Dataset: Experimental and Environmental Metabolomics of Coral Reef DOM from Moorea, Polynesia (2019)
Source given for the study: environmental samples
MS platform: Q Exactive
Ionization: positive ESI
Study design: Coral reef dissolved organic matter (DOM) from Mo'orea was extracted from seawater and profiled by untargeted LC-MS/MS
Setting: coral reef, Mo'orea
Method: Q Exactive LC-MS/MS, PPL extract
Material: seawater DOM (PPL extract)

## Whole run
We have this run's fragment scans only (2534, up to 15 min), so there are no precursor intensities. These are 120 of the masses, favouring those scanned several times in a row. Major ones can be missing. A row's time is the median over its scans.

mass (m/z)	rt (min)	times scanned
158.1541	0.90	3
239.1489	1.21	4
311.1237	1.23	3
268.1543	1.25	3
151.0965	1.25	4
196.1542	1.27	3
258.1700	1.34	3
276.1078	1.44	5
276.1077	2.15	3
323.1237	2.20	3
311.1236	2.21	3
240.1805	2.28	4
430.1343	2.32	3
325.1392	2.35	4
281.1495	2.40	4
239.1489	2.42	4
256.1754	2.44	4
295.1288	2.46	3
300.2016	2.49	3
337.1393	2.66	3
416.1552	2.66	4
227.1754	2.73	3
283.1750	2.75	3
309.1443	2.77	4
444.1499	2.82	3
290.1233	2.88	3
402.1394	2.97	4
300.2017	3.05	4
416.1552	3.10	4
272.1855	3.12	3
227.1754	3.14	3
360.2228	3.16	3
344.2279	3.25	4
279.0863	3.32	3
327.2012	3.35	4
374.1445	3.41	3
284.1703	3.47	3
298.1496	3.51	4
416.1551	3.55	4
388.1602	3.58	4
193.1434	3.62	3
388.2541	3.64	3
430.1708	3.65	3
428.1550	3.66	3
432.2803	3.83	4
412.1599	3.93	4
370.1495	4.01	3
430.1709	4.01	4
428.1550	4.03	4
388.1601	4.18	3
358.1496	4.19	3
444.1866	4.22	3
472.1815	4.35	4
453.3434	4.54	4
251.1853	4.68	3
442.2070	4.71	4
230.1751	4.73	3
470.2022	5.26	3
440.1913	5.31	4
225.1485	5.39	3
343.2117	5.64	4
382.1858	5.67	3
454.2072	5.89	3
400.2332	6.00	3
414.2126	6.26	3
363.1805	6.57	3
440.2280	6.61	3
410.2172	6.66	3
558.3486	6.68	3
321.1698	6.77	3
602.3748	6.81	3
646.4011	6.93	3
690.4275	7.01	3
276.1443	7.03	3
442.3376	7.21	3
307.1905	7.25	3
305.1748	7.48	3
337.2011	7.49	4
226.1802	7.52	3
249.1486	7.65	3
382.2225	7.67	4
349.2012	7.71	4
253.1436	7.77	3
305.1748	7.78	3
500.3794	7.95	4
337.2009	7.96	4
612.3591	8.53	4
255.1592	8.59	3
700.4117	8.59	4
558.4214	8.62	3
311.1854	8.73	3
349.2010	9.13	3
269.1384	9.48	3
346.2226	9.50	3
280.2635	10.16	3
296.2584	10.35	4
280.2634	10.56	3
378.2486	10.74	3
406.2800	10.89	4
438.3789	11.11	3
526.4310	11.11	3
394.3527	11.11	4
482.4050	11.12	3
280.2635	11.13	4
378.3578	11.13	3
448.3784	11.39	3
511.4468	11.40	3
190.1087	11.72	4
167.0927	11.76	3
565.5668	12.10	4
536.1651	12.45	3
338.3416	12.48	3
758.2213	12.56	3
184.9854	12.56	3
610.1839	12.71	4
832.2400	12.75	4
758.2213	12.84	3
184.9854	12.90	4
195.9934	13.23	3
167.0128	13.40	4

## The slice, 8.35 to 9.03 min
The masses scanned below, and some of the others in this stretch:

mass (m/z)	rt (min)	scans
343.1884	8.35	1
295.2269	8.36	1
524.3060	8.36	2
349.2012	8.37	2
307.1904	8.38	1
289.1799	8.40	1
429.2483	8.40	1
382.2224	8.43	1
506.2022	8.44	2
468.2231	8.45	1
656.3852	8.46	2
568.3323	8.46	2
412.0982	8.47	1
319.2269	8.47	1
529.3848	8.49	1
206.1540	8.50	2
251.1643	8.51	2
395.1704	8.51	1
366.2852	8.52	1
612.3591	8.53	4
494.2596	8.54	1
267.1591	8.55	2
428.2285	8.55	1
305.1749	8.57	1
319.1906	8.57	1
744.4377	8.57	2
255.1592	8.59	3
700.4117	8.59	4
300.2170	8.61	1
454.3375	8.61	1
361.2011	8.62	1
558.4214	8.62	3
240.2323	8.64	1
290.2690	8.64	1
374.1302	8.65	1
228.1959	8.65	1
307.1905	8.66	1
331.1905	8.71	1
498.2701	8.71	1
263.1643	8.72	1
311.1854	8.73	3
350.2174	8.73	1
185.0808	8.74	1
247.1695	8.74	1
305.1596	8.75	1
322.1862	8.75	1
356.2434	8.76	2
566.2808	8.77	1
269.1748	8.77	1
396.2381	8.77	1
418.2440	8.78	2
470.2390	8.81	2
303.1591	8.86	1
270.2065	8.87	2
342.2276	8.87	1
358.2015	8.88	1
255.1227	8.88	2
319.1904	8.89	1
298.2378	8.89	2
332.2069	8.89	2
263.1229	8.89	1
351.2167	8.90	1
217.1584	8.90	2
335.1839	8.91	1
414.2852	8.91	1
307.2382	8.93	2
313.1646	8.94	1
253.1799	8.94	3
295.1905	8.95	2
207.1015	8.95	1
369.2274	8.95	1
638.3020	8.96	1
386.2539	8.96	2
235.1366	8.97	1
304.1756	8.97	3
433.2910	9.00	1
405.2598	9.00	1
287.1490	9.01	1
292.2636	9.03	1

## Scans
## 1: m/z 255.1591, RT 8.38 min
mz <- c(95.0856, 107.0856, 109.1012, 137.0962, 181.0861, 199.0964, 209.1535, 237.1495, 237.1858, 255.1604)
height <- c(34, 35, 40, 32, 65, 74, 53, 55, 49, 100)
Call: Composition C14H23O4+; not identified further. A better scan would help confirm this. (p = 0.97).
Peak formulas, by exact mass: 95.0856: C7H11+ (loss of C7H12O4); 107.0856: C8H11+ (loss of C6H12O4); 109.1012: C8H13+ (loss of C6H10O4); 137.0962: C9H13O+ (loss of C5H10O3); 181.0861: C10H13O3+ (loss of C4H10O); 199.0964: C10H15O4+ (loss of C4H8); 209.1535: C13H21O2+ (loss of CH2O2); 237.1495: C14H21O3+ (loss of H2O); 255.1604: C14H23O4+ precursor

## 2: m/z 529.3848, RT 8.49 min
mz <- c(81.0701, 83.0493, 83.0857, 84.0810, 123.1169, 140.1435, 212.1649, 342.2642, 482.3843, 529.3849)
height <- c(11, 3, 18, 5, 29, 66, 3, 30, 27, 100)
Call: Ion formula probably C28H53N2O7+. (p = 0.58).
Peak formulas, by exact mass: 81.0701: C6H9+; 83.0493: C5H7O+; 83.0857: C6H11+; 84.0810: C5H10N+; 123.1169: C9H15+; 140.1435: C9H18N+; 212.1649: C12H22NO2+; 342.2642: C19H36NO4+ (loss of C9H17NO3); 529.3849: C28H53N2O7+ precursor

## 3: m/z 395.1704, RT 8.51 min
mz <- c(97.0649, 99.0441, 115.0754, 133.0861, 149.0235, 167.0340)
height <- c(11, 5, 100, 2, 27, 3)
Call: Likely formula C20H26O8 ([M+H]+, ion C20H27O8+). (p = 0.89).
Structure candidates for C20H26O8 [M+H]+, most likely first: 6-[2-(5-carboxypentoxycarbonyl)benzoyl]oxyhexanoic acid, O=C(O)CCCCCOC(=O)c1ccccc1C(=O)OCCCCCC(=O)O, p=0.06; CC1(C)OCC(COC(=O)c2ccccc2C(=O)OCC2COC(C)(C)O2)O1, p=0.06; other, p=0.88
Peak formulas, by exact mass: 97.0649: C6H9O+; 99.0441: C5H7O2+; 115.0754: C6H11O2+; 149.0235: C8H5O3+

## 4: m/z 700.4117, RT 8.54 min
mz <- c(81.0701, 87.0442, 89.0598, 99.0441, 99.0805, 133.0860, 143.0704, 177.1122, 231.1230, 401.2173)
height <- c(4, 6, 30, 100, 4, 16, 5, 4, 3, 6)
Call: Likely formula C32H58O15 ([M+NH4]+, ion C32H62NO15+). (p = 0.99). Class: Carboxylic acids and derivatives.
Peak formulas, by exact mass: 87.0442: C4H7O2+; 89.0598: C4H9O2+; 99.0441: C5H7O2+; 99.0805: C6H11O+; 133.0860: C6H13O3+; 143.0704: C7H11O3+; 177.1122: C8H17O4+

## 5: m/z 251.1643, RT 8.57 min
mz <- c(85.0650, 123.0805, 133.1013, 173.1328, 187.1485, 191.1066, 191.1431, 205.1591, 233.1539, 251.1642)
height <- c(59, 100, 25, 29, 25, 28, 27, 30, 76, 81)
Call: Likely formula C15H22O3 ([M+H]+, ion C15H23O3+). (p = 0.83).
Peak formulas, by exact mass: 85.0650: C5H9O+ (loss of C10H14O2); 123.0805: C8H11O+ (loss of C7H12O2); 133.1013: C10H13+ (loss of C5H10O3); 173.1328: C13H17+ (loss of C2H6O3); 187.1485: C14H19+ (loss of CH2O2 + H2O); 191.1066: C12H15O2+ (loss of C3H8O); 191.1431: C13H19O+ (loss of C2H4O2); 205.1591: C14H21O+ (loss of CH2O2); 233.1539: C15H21O2+ (loss of H2O); 251.1642: C15H23O3+ precursor

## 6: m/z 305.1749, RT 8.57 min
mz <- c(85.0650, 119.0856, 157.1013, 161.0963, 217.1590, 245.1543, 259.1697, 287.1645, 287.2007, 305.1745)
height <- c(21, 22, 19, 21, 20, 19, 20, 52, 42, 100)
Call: Composition C18H25O4+; not identified further. (p = 1.00).
Peak formulas, by exact mass: 85.0650: C5H9O+; 119.0856: C9H11+ (loss of C9H14O4); 157.1013: C12H13+ (loss of C6H12O4); 161.0963: C11H13O+ (loss of C7H12O3); 217.1590: C15H21O+ (loss of C3H4O3); 245.1543: C16H21O2+ (loss of C2H4O2); 259.1697: C17H23O2+ (loss of CH2O2); 287.1645: C18H23O3+ (loss of H2O); 305.1745: C18H25O4+ precursor

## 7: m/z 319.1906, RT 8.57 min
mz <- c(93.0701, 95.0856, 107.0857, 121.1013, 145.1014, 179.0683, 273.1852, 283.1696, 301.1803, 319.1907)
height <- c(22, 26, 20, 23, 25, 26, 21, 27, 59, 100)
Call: Composition C19H27O4+; not identified further. (p = 0.99).
Peak formulas, by exact mass: 93.0701: C7H9+; 95.0856: C7H11+; 107.0857: C8H11+; 121.1013: C9H13+ (loss of C10H14O4); 145.1014: C11H13+ (loss of C8H14O4); 273.1852: C18H25O2+ (loss of CH2O2); 283.1696: C19H23O2+ (loss of 2 H2O); 301.1803: C19H25O3+ (loss of H2O); 319.1907: C19H27O4+ precursor

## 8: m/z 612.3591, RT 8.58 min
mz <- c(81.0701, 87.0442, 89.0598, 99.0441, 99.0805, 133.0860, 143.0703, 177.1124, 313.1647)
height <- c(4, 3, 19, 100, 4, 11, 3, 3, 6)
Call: Likely formula C28H50O13 ([M+NH4]+, ion C28H54NO13+). (p = 0.99). Class: Carboxylic acids and derivatives.
Peak formulas, by exact mass: 89.0598: C4H9O2+; 99.0441: C5H7O2+; 133.0860: C6H13O3+; 313.1647: C16H25O6+

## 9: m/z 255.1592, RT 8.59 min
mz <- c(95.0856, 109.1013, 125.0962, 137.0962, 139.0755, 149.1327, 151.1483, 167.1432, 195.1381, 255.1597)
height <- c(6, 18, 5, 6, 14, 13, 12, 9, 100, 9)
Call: Composition C14H23O4+; not identified further. (p = 0.99).
Peak formulas, by exact mass: 95.0856: C7H11+ (loss of C7H12O4); 109.1013: C8H13+ (loss of C6H10O4); 125.0962: C8H13O+ (loss of C6H10O3); 137.0962: C9H13O+ (loss of C5H10O3); 139.0755: C8H11O2+ (loss of C6H12O2); 149.1327: C11H17+ (loss of C3H6O4); 151.1483: C11H19+ (loss of C3H4O4); 167.1432: C11H19O+ (loss of C3H4O3); 195.1381: C12H19O2+ (loss of C2H4O2); 255.1597: C14H23O4+ precursor

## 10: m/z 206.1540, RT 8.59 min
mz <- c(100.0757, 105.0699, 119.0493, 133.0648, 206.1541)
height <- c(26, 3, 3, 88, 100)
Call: Likely formula C13H19NO ([M+H]+, ion C13H20NO+). (p = 0.99). Class: Benzene and substituted derivatives.
Peak formulas, by exact mass: 100.0757: C5H10NO+ (loss of C8H10); 133.0648: C9H9O+ (loss of C4H11N); 206.1541: C13H20NO+ precursor

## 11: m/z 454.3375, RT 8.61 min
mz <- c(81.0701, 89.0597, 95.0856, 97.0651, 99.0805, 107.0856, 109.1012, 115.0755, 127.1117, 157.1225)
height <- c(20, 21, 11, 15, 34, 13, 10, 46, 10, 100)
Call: Ion formula probably C22H48NO8+. This spectrum alone may not be enough to confirm it. (p = 0.55).
Peak formulas, by exact mass: 81.0701: C6H9+; 89.0597: C4H9O2+; 95.0856: C7H11+; 97.0651: C6H9O+; 99.0805: C6H11O+; 107.0856: C8H11+; 109.1012: C8H13+; 115.0755: C6H11O2+; 127.1117: C8H15O+; 157.1225: C9H17O2+

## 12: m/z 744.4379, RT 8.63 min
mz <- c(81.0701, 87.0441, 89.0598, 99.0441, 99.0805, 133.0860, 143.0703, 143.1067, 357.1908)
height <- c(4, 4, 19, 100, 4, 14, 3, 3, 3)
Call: Likely formula C34H62O16 ([M+NH4]+, ion C34H66NO16+). (p = 0.99).
Peak formulas, by exact mass: 87.0441: C4H7O2+; 89.0598: C4H9O2+; 99.0441: C5H7O2+; 133.0860: C6H13O3+

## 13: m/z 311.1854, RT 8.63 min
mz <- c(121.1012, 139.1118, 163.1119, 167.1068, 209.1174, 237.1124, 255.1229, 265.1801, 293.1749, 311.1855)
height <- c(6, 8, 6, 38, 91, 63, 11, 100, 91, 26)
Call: Composition C17H27O5+; not identified further. (p = 0.94).
Peak formulas, by exact mass: 121.1012: C9H13+ (loss of C8H14O5); 139.1118: C9H15O+ (loss of C8H12O4); 163.1119: C11H15O+ (loss of C6H12O4); 167.1068: C10H15O2+ (loss of C7H12O3); 209.1174: C12H17O3+ (loss of C5H10O2); 237.1124: C13H17O4+ (loss of C4H10O); 255.1229: C13H19O5+ (loss of C4H8); 265.1801: C16H25O3+ (loss of CH2O2); 293.1749: C17H25O4+ (loss of H2O); 311.1855: C17H27O5+ precursor

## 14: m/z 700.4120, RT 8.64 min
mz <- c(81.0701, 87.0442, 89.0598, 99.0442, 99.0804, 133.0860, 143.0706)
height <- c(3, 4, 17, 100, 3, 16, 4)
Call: Likely formula C32H58O15 ([M+NH4]+, ion C32H62NO15+). (p = 0.99).
Peak formulas, by exact mass: 89.0598: C4H9O2+; 99.0442: C5H7O2+; 133.0860: C6H13O3+

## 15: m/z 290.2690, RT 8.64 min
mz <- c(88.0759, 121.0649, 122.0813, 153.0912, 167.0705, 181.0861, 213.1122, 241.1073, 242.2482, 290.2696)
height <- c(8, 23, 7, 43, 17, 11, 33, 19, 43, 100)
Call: Likely formula C16H36NO3 ([M]+, ion C16H36NO3+).

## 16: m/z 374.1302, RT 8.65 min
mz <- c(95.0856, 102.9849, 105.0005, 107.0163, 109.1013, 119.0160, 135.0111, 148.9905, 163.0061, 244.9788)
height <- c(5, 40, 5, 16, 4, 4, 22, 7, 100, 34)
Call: Ion formula probably C13H28NO7S2+. (p = 0.71).
Structure candidates for C13H24O7S2 [M+NH4]+, most likely first: COC(=O)CSC(C(=O)OC(C)(C)C)S(=O)(=O)OC(C)(C)C (in silico), p=0.10; other, p=0.90
Peak formulas, by exact mass: 95.0856: C7H11+; 102.9849: C3H3O2S+; 105.0005: C3H5O2S+; 107.0163: C3H7O2S+; 135.0111: C4H7O3S+; 148.9905: C4H5O4S+; 163.0061: C5H7O4S+; 244.9788: C5H9O7S2+ (loss of C8H19N)

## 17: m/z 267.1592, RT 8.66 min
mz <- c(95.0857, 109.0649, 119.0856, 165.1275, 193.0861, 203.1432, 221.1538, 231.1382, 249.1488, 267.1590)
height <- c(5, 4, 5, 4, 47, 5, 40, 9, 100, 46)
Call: Likely formula C15H22O4 ([M+H]+, ion C15H23O4+). (p = 0.90). Class: Prenol lipids.
Peak formulas, by exact mass: 95.0857: C7H11+ (loss of C8H12O4); 109.0649: C7H9O+ (loss of C8H14O3); 119.0856: C9H11+ (loss of C6H12O4); 165.1275: C11H17O+ (loss of C4H6O3); 193.0861: C11H13O3+ (loss of C4H10O); 203.1432: C14H19O+ (loss of CH2O2 + H2O); 221.1538: C14H21O2+ (loss of CH2O2); 231.1382: C15H19O2+ (loss of 2 H2O); 249.1488: C15H21O3+ (loss of H2O); 267.1590: C15H23O4+ precursor

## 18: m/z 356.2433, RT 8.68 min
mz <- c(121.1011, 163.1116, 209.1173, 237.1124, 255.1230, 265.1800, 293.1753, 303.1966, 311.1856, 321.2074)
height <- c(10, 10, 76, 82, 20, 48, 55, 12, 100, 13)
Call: Likely formula C19H30O5 ([M+NH4]+, ion C19H34NO5+). (p = 0.87).
Peak formulas, by exact mass: 121.1011: C9H13+; 163.1116: C11H15O+ (loss of C8H19NO4); 209.1173: C12H17O3+ (loss of C7H17NO2); 255.1230: C13H19O5+ (loss of C6H15N); 265.1800: C16H25O3+ (loss of C3H9NO2); 293.1753: C17H25O4+; 303.1966: C19H27O3+ (loss of 2 H2O + NH3); 311.1856: C17H27O5+ (loss of C2H7N)

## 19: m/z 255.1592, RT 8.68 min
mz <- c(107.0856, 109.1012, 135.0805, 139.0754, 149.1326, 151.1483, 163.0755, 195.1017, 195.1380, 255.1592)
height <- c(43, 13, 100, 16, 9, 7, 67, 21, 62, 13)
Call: Composition C14H23O4+; not identified further. (p = 0.99).
Peak formulas, by exact mass: 107.0856: C8H11+ (loss of C6H12O4); 109.1012: C8H13+ (loss of C6H10O4); 135.0805: C9H11O+ (loss of C5H12O3); 139.0754: C8H11O2+ (loss of C6H12O2); 149.1326: C11H17+ (loss of C3H6O4); 151.1483: C11H19+ (loss of C3H4O4); 195.1017: C11H15O3+ (loss of C3H8O); 195.1380: C12H19O2+ (loss of C2H4O2); 255.1592: C14H23O4+ precursor

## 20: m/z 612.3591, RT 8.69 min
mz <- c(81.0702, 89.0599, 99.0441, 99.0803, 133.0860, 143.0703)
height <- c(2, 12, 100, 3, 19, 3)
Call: Likely formula C28H50O13 ([M+NH4]+, ion C28H54NO13+). (p = 0.99). Class: Carboxylic acids and derivatives.
Peak formulas, by exact mass: 89.0599: C4H9O2+; 99.0441: C5H7O2+; 133.0860: C6H13O3+

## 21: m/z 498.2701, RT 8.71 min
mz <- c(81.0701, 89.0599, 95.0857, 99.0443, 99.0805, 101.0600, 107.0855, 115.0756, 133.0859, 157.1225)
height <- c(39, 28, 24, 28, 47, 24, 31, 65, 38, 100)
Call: Likely formula C25H36O9 ([M+NH4]+, ion C25H40NO9+). A better scan would help confirm this. (p = 0.84).
Peak formulas, by exact mass: 81.0701: C6H9+; 89.0599: C4H9O2+; 95.0857: C7H11+; 99.0443: C5H7O2+; 99.0805: C6H11O+; 101.0600: C5H9O2+; 107.0855: C8H11+; 115.0756: C6H11O2+; 133.0859: C6H13O3+; 157.1225: C9H17O2+

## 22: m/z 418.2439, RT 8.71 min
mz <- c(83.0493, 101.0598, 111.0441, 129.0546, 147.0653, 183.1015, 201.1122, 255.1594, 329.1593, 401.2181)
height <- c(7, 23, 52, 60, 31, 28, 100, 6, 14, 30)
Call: Composition C20H36NO8+; not identified further. (p = 1.00).
Peak formulas, by exact mass: 83.0493: C5H7O+; 101.0598: C5H9O2+; 111.0441: C6H7O2+; 129.0546: C6H9O3+; 147.0653: C6H11O4+; 183.1015: C10H15O3+; 201.1122: C10H17O4+; 255.1594: C14H23O4+ (loss of C6H13NO4); 329.1593: C16H25O7+ (loss of C4H11NO); 401.2181: C20H33O8+ (loss of NH3)

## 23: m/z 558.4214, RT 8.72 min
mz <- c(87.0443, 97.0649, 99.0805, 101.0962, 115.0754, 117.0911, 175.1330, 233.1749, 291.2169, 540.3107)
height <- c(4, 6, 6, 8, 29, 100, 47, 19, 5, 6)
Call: Tentatively PPG (9), CC(O)COC(C)COC(C)COC(C)COC(C)COC(C)COC(C)COC(C)COC(C)CO (C27H56O10, [M+NH4]+). (p = 0.65). Class: Organooxygen compounds.
Structure candidates for C27H56O10 [M+NH4]+, most likely first: PPG (9), CC(O)COC(C)COC(C)COC(C)COC(C)COC(C)COC(C)COC(C)COC(C)CO, p=0.65; other, p=0.35
Peak formulas, by exact mass: 97.0649: C6H9O+; 99.0805: C6H11O+; 101.0962: C6H13O+; 115.0754: C6H11O2+; 117.0911: C6H13O2+; 175.1330: C9H19O3+; 233.1749: C12H25O4+; 291.2169: C15H31O5+

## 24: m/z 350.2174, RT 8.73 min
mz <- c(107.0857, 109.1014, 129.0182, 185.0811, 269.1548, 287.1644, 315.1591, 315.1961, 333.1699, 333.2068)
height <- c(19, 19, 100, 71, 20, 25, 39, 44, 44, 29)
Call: Likely formula C16H28O7 ([M+NH4]+, ion C16H32NO7+). A better scan would help confirm this. (p = 0.93).
Peak formulas, by exact mass: 107.0857: C8H11+; 109.1014: C8H13+; 129.0182: C5H5O4+; 185.0811: C9H13O4+

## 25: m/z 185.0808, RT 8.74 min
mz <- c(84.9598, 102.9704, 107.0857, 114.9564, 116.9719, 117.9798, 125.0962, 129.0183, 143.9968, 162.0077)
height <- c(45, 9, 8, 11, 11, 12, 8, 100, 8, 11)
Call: Ion formula probably C9H13O4+. May be an in-source fragment. (p = 0.87).
Peak formulas, by exact mass: 107.0857: C8H11+ (loss of CH2O4); 129.0183: C5H5O4+ (loss of C4H8)

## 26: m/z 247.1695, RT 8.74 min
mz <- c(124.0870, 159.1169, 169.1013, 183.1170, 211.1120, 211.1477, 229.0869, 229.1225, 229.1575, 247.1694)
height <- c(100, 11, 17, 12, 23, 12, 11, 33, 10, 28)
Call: Composition C16H23O2+; not identified further.

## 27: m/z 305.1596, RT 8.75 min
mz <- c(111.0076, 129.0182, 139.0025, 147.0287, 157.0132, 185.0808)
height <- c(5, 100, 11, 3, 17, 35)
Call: [M+H]+ of C14H24O7; a weak lead is 5-butoxy-3-butoxycarbonyl-3-hydroxy-5-oxopentanoic acid, CCCCOC(=O)CC(O)(CC(=O)O)C(=O)OCCCC or something close to it. (p = 0.52). Class: Carboxylic acids and derivatives.
Structure candidates for C14H24O7 [M+H]+, most likely first: 5-butoxy-3-butoxycarbonyl-3-hydroxy-5-oxopentanoic acid, CCCCOC(=O)CC(O)(CC(=O)O)C(=O)OCCCC, p=0.31; 1,3-Dibutyl citrate, CCCCOC(=O)CC(O)(CC(=O)OCCCC)C(=O)O, p=0.22; CCCCOC(=O)CC(O)(CC(=O)OCC)C(=O)OCC, p=0.03; other, p=0.44
Peak formulas, by exact mass: 111.0076: C5H3O3+; 129.0182: C5H5O4+ (loss of C9H20O3); 157.0132: C6H5O5+; 185.0808: C9H13O4+ (loss of C5H12O3)

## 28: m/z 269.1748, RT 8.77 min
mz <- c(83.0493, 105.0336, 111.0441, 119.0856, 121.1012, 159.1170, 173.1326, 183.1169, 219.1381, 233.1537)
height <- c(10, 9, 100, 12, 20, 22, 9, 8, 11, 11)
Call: Likely formula C15H24O4 ([M+H]+, ion C15H25O4+). (p = 0.75).
Peak formulas, by exact mass: 83.0493: C5H7O+ (loss of C10H18O3); 105.0336: C7H5O+; 111.0441: C6H7O2+ (loss of C9H18O2); 119.0856: C9H11+ (loss of C6H14O4); 121.1012: C9H13+ (loss of C6H12O4); 159.1170: C12H15+; 173.1326: C13H17+; 183.1169: C14H15+; 219.1381: C14H19O2+; 233.1537: C15H21O2+ (loss of 2 H2O)

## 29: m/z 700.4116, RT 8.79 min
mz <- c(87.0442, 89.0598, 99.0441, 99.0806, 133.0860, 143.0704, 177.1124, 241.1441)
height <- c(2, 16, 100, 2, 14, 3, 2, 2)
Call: Likely formula C32H58O15 ([M+NH4]+, ion C32H62NO15+). (p = 0.99).
Peak formulas, by exact mass: 89.0598: C4H9O2+; 99.0441: C5H7O2+; 133.0860: C6H13O3+

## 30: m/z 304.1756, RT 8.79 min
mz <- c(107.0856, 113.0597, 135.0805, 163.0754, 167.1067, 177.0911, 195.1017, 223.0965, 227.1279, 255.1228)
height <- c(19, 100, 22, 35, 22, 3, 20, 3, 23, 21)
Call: Composition C14H26NO6+; not identified further. (p = 1.00).
Peak formulas, by exact mass: 107.0856: C8H11+ (loss of C6H15NO6); 113.0597: C6H9O2+ (loss of C8H17NO4); 135.0805: C9H11O+; 163.0754: C10H11O2+; 167.1067: C10H15O2+ (loss of C4H11NO4); 195.1017: C11H15O3+; 227.1279: C12H19O4+ (loss of C2H7NO2); 255.1228: C13H19O5+

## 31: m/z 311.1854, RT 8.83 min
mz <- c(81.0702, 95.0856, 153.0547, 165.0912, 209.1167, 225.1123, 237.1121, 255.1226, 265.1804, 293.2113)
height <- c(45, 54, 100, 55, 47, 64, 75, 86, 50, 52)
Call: Composition C17H27O5+; not identified further. (p = 0.99).
Peak formulas, by exact mass: 81.0702: C6H9+; 95.0856: C7H11+; 153.0547: C8H9O3+ (loss of C9H18O2); 165.0912: C10H13O2+ (loss of C7H14O3); 209.1167: C12H17O3+ (loss of C5H10O2); 225.1123: C12H17O4+ (loss of C5H10O); 237.1121: C13H17O4+ (loss of C4H10O); 255.1226: C13H19O5+ (loss of C4H8); 265.1804: C16H25O3+ (loss of CH2O2)

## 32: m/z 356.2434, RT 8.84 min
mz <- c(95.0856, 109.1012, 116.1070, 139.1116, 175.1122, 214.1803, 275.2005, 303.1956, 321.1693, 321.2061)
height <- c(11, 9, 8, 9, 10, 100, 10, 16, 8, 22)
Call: Composition C19H34NO5+; not identified further. (p = 0.99).
Peak formulas, by exact mass: 95.0856: C7H11+; 109.1012: C8H13+; 139.1116: C9H15O+; 175.1122: C12H15O+; 214.1803: C12H24NO2+ (loss of C7H10O3); 275.2005: C18H27O2+; 303.1956: C19H27O3+ (loss of 2 H2O + NH3); 321.2061: C19H29O4+ (loss of H2O + NH3)

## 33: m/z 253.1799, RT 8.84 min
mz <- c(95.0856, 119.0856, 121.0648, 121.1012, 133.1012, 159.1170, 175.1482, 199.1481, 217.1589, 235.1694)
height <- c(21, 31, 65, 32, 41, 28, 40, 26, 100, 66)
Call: Composition C15H25O3+; not identified further. (p = 0.99).
Peak formulas, by exact mass: 95.0856: C7H11+ (loss of C8H14O3); 119.0856: C9H11+ (loss of C6H14O3); 121.0648: C8H9O+ (loss of C7H16O2); 121.1012: C9H13+ (loss of C6H12O3); 133.1012: C10H13+ (loss of C5H12O3); 159.1170: C12H15+; 175.1482: C13H19+ (loss of C2H6O3); 199.1481: C15H19+ (loss of 3 H2O); 217.1589: C15H21O+ (loss of 2 H2O); 235.1694: C15H23O2+ (loss of H2O)

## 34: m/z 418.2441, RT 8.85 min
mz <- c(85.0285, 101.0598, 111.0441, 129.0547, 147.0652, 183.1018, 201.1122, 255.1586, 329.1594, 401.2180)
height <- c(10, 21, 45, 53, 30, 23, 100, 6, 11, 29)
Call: Composition C20H36NO8+; not identified further. (p = 1.00).
Peak formulas, by exact mass: 85.0285: C4H5O2+; 101.0598: C5H9O2+; 111.0441: C6H7O2+; 129.0547: C6H9O3+; 147.0652: C6H11O4+; 183.1018: C10H15O3+; 201.1122: C10H17O4+; 255.1586: C14H23O4+ (loss of C6H13NO4); 329.1594: C16H25O7+ (loss of C4H11NO); 401.2180: C20H33O8+ (loss of NH3)

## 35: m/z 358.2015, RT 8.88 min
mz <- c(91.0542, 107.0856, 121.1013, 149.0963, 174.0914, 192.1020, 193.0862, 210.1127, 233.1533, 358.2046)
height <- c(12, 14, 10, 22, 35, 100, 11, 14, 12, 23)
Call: Composition C21H28NO4+; not identified further. (p = 0.99).
Peak formulas, by exact mass: 91.0542: C7H7+; 107.0856: C8H11+; 121.1013: C9H13+; 149.0963: C10H13O+; 174.0914: C11H12NO+ (loss of C10H16O3); 192.1020: C11H14NO2+ (loss of C10H14O2); 193.0862: C11H13O3+ (loss of C10H15NO); 210.1127: C11H16NO3+ (loss of C10H12O); 233.1533: C15H21O2+ (loss of C6H7NO2); 358.2046: C21H28NO4+ precursor

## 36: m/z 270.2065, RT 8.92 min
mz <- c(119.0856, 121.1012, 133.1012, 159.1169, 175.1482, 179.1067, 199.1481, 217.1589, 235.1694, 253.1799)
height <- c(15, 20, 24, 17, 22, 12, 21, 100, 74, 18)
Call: Likely formula C15H24O3 ([M+NH4]+, ion C15H28NO3+). (p = 1.00).
Peak formulas, by exact mass: 119.0856: C9H11+; 121.1012: C9H13+ (loss of C6H15NO3); 133.1012: C10H13+; 159.1169: C12H15+; 175.1482: C13H19+; 199.1481: C15H19+; 217.1589: C15H21O+ (loss of 2 H2O + NH3); 235.1694: C15H23O2+ (loss of H2O + NH3); 253.1799: C15H25O3+ (loss of NH3)

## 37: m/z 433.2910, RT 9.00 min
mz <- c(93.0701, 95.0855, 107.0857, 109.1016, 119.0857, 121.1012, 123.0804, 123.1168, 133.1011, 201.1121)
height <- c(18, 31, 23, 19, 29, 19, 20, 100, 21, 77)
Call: Small ions: 133.1011 C10H13+, 123.1168 C9H15+, 123.0804 C8H11O+, 121.1012 C9H13+, 119.0857 C9H11+, 109.1016 C8H13+, 107.0857 C8H11+, 95.0855 C7H11+, 93.0701 C7H9+. No confident formula. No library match.

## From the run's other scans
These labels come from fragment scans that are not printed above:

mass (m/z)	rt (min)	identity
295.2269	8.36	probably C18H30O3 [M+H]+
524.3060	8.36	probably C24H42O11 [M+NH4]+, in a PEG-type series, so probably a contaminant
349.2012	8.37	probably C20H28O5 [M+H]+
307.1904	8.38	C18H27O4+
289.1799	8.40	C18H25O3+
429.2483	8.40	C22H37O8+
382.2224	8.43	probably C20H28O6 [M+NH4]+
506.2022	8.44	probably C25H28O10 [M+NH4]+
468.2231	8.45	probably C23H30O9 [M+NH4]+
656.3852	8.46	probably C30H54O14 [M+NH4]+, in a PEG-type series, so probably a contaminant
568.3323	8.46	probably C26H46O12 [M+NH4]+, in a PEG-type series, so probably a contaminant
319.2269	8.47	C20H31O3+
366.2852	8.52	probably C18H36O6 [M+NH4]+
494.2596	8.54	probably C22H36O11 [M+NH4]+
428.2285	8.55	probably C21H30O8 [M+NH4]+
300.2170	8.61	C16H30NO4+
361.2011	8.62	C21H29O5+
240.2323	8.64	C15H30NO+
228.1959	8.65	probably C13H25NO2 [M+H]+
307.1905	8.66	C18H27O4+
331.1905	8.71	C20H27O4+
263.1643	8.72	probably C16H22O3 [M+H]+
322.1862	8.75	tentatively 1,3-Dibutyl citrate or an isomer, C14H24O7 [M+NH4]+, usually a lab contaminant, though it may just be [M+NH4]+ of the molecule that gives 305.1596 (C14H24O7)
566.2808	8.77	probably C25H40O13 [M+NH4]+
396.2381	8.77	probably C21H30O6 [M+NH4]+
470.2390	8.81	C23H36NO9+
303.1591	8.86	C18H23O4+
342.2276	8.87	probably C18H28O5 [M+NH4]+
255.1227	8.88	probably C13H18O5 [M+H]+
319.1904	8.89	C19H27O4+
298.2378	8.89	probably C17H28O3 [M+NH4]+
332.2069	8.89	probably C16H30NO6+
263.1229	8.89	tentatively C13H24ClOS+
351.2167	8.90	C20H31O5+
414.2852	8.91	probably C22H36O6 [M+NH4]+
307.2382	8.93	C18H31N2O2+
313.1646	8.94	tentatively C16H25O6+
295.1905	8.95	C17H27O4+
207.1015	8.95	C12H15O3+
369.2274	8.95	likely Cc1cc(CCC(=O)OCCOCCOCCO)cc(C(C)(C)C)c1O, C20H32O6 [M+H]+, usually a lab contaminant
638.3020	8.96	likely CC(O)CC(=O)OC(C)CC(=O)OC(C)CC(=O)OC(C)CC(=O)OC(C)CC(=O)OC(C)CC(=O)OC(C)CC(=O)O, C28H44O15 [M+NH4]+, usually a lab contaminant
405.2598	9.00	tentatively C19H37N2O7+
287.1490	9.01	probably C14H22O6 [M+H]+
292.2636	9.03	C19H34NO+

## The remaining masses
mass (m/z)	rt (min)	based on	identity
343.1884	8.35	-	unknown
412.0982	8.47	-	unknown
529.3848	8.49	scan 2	tentatively C28H53N2O7+
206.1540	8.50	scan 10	probably C13H19NO [M+H]+
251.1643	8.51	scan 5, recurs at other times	probably C15H22O3 [M+H]+ (perhaps background, or a peak's tail)
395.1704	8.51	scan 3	probably C20H26O8 [M+H]+
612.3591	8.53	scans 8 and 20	probably C28H50O13 [M+NH4]+, in a PEG-type series, so probably a contaminant
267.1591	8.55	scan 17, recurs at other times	probably C15H22O4 [M+H]+ (perhaps background, or a peak's tail)
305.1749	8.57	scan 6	C18H25O4+
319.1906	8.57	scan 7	C19H27O4+
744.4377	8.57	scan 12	probably C34H62O16 [M+NH4]+, in a PEG-type series, so probably a contaminant
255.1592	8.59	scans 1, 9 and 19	probably C14H23O4+
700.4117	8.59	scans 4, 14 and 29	probably C32H58O15 [M+NH4]+, in a PEG-type series, so probably a contaminant
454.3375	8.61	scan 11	tentatively C22H48NO8+
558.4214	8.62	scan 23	tentatively PPG (9), C27H56O10 [M+NH4]+, usually a lab contaminant
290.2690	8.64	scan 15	probably C16H36NO3 [M]+
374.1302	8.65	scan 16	tentatively C13H28NO7S2+
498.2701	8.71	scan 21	probably C25H36O9 [M+NH4]+
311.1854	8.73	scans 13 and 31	C17H27O5+
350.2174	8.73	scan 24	probably C16H28O7 [M+NH4]+
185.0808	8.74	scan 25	tentatively C9H13O4+
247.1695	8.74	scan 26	probably C16H23O2+
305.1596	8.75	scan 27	tentatively 5-butoxy-3-butoxycarbonyl-3-hydroxy-5-oxopentanoic acid or an isomer, C14H24O7 [M+H]+
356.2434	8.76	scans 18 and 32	probably C19H30O5 [M+NH4]+
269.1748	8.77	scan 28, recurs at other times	probably C15H24O4 [M+H]+ (perhaps background, or a peak's tail)
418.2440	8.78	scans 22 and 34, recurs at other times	C20H36NO8+ (perhaps background, or a peak's tail)
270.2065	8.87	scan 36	probably C15H24O3 [M+NH4]+
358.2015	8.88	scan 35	C21H28NO4+
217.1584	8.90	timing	probably [M+H-2H2O]+ of the molecule that gives 270.2065 (C15H24O3)
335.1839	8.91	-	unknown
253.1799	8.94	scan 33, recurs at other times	C15H25O3+ (perhaps background, or a peak's tail)
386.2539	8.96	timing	probably [M+NH4]+ of the molecule that gives 369.2274 (likely Cc1cc(CCC(=O)OCCOCCOCCO)cc(C(C)(C)C)c1O), usually a lab contaminant
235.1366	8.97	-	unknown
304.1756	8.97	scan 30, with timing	probably [M+NH4]+ of the molecule that gives 287.1490 (C14H22O6)
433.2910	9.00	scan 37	unknown

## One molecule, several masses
- At 8.87 min, 2 masses probably come from one molecule, C15H24O3: 270.2065 [M+NH4]+ and 217.1584 [M+H-2H2O]+.
- At 8.95 min, 2 masses probably come from one molecule, likely Cc1cc(CCC(=O)OCCOCCOCCO)cc(C(C)(C)C)c1O (C20H32O6), usually a lab contaminant: 369.2274 [M+H]+ and 386.2539 [M+NH4]+.
- At 9.01 min, 2 masses probably come from one molecule, C14H22O6: 287.1490 [M+H]+ and 304.1756 [M+NH4]+.